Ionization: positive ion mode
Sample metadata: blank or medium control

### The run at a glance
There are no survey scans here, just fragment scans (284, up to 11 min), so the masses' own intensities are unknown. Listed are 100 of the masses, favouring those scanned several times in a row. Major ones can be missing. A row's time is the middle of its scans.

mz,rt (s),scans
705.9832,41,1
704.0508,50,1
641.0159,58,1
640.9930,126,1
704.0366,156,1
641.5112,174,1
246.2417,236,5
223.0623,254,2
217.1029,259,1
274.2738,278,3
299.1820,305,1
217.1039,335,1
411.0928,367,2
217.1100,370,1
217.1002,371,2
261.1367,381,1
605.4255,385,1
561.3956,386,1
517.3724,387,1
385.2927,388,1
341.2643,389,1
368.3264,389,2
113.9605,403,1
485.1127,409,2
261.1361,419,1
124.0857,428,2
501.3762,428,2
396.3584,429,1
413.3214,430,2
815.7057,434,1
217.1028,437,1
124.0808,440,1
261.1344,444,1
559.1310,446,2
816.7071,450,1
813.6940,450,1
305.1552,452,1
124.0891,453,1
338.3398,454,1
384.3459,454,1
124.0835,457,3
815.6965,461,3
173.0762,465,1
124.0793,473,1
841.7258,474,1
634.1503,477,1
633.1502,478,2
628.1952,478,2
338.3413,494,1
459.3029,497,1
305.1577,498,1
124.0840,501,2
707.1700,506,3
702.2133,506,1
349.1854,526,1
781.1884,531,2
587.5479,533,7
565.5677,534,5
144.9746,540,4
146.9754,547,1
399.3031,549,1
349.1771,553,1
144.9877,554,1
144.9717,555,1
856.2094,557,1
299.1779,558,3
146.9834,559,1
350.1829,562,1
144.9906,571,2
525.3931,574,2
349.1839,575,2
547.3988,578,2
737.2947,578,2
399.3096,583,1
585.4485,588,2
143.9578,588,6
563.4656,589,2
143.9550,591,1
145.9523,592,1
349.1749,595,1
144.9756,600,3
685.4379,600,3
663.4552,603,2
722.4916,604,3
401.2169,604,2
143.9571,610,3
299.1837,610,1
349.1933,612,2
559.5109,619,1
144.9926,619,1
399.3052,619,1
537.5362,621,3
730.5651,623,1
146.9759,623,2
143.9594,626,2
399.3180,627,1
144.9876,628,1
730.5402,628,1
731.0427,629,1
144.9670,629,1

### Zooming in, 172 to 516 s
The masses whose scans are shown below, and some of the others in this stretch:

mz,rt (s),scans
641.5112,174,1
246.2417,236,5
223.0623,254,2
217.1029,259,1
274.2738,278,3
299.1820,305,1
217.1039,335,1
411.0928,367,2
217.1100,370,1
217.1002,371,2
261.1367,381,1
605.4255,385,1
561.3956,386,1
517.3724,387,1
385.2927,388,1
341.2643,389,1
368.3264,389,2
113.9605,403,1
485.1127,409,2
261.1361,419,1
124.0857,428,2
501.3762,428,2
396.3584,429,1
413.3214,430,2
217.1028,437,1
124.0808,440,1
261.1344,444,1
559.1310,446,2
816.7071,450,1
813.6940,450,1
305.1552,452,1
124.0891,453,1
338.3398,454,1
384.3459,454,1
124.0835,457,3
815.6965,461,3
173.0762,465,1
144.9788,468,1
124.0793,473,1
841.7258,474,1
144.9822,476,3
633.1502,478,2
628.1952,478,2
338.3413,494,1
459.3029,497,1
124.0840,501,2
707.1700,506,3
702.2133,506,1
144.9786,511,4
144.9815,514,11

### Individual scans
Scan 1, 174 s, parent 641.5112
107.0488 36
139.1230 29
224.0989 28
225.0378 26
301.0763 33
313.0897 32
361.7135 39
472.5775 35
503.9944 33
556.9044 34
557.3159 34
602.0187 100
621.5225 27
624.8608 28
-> Formula: undetermined. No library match.

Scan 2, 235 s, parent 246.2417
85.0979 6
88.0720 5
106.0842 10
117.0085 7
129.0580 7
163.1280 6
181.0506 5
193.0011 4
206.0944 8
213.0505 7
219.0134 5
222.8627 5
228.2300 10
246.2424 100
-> The ion is C14H32NO2+. This scan alone may not settle the call.

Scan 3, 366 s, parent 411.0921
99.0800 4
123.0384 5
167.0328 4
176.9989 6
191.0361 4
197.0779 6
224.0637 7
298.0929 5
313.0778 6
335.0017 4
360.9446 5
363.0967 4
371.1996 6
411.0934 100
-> Tentative composition C20H15F3N2NaO3+. Another ion of the same compound would help confirm this.

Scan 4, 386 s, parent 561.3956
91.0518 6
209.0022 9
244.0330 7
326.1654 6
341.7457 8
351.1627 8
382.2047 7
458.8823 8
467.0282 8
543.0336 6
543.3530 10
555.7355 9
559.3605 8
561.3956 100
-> Tentative composition C28H58NaO9+. This scan alone may not settle the call.

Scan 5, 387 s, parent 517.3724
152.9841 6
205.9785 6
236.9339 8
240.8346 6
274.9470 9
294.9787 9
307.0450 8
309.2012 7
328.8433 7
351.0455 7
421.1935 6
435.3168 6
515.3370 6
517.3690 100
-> Tentative composition C26H54NaO8+. This scan alone may not settle the call.

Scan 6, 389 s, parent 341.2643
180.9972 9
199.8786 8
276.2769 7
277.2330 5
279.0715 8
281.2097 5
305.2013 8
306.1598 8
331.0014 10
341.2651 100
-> Tentative composition C18H38NaO4+. Another ion of the same compound would help confirm this.

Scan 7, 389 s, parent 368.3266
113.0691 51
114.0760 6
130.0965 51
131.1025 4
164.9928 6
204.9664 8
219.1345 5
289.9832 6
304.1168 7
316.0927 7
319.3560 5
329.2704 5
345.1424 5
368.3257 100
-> Tentative composition C21H42N3O2+.

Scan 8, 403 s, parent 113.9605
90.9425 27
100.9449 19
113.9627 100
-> Reads as inorganic or metal-containing ion. This scan alone may not settle the call.

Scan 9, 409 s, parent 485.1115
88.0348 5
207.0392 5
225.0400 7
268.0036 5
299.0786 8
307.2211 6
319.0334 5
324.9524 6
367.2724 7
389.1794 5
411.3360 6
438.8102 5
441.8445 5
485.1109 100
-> The ion is C23H21F3N2NaO3S+. Another ion of the same compound would help confirm this.

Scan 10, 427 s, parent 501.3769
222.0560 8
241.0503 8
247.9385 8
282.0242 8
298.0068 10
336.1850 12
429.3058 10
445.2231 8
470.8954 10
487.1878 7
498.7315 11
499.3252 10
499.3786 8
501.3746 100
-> Tentative composition C26H54NaO7+. Another ion of the same compound would help confirm this.

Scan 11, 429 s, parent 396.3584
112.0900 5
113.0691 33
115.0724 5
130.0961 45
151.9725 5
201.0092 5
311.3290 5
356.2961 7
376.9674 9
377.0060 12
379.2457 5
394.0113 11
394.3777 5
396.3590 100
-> Tentative composition C23H46N3O2+. This scan alone may not settle the call.

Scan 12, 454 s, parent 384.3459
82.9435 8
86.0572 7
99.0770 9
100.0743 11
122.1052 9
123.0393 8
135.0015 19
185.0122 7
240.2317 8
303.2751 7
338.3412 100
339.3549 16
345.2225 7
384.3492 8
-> Tentative composition C23H46NO3+.
Peaks:
- 384.3492 = precursor
- 338.3412 = C22H44NO+
- 240.2317 = C15H30NO+

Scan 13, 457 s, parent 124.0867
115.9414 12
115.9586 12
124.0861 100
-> Tentative composition C6H10N3+. This scan alone may not settle the call.

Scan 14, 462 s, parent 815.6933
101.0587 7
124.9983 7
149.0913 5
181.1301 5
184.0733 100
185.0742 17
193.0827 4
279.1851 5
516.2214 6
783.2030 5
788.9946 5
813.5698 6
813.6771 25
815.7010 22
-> Tentatively the lipid SM 42:2;O2 (C47H93N2O6P, [M+H]+). The selected precursor is its M+2 isotope peak.

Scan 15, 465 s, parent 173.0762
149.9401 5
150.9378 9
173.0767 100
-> Reads as inorganic or metal-containing ion. This scan alone may not settle the call.

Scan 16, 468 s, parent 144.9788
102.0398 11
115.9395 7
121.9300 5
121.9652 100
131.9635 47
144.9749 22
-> Reads as inorganic or metal-containing ion. This scan alone may not settle the call.

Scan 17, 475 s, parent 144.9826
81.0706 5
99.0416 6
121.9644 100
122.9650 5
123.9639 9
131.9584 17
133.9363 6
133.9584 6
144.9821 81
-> Reads as inorganic or metal-containing ion.

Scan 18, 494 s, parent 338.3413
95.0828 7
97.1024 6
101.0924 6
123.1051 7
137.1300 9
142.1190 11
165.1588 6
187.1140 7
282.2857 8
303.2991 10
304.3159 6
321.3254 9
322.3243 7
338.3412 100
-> The ion is C22H44NO+. This scan alone may not settle the call.

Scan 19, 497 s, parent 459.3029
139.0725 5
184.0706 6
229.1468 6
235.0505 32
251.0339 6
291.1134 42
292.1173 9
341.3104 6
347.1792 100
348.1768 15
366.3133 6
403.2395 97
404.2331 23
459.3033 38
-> C28H44O3P+; most likely C28H43O3P as [M+H]+. No structure assigned. Likely class: Benzene and substituted derivatives. This scan alone may not settle the call.
Chance of each structure for C28H43O3P [M+H]+:
- bis(2,4-ditert-butylphenyl) hydrogen phosphite, CC(C)(C)c1ccc(OP(O)Oc2ccc(C(C)(C)C)cc2C(C)(C)C)c(C(C)(C)C)c1: 0.48
- bis(2,6-ditert-butylphenyl) hydrogen phosphite, CC(C)(C)c1cccc(C(C)(C)C)c1OP(O)Oc1c(C(C)(C)C)cccc1C(C)(C)C: 0.03
- something else: 0.49
Peaks:
- 459.3033 = precursor
- 403.2395 = C24H36O3P+
- 291.1134 = C16H20O3P+
- 235.0505 = C12H12O3P+

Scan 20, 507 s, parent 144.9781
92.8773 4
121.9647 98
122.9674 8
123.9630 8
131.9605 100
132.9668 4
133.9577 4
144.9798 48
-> Reads as inorganic or metal-containing ion.

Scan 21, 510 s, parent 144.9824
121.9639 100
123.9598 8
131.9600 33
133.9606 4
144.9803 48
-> Reads as inorganic or metal-containing ion.

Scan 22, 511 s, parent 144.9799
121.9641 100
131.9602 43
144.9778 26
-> Reads as inorganic or metal-containing ion.

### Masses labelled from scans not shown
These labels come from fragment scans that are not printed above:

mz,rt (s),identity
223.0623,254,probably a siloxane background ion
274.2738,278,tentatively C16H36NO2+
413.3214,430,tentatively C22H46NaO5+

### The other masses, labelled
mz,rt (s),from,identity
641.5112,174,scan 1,no label
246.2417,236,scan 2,probably C14H32NO2+
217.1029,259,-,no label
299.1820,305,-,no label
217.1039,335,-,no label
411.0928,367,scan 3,tentatively C20H15F3N2NaO3+
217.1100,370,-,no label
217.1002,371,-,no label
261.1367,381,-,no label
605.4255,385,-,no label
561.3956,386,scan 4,tentatively C28H58NaO9+
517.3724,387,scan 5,tentatively C26H54NaO8+
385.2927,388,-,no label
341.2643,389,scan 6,tentatively C18H38NaO4+
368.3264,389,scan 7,tentatively C21H42N3O2+
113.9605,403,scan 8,probably an inorganic or metal-containing ion
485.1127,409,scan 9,probably C23H21F3N2NaO3S+
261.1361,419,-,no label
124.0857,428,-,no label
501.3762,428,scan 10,tentatively C26H54NaO7+
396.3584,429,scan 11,tentatively C23H46N3O2+
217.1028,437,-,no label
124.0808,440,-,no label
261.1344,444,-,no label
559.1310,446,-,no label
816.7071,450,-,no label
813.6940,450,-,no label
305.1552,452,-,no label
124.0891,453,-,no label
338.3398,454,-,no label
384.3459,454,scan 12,tentatively C23H46NO3+
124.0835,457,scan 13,tentatively C6H10N3+
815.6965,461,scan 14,perhaps an isotope peak of C47H94N2O6P+
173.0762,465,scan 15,probably an inorganic or metal-containing ion
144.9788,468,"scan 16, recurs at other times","probably an inorganic or metal-containing ion (perhaps background, or a peak's tail)"
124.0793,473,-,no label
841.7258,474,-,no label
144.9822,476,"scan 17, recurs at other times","probably an inorganic or metal-containing ion (perhaps background, or a peak's tail)"
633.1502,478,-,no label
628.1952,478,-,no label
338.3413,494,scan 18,probably C22H44NO+
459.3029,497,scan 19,probably C28H43O3P [M+H]+
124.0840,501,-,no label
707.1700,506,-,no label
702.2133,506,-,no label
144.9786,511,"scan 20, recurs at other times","probably an inorganic or metal-containing ion (perhaps background, or a peak's tail)"
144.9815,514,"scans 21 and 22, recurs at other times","probably an inorganic or metal-containing ion (perhaps background, or a peak's tail)"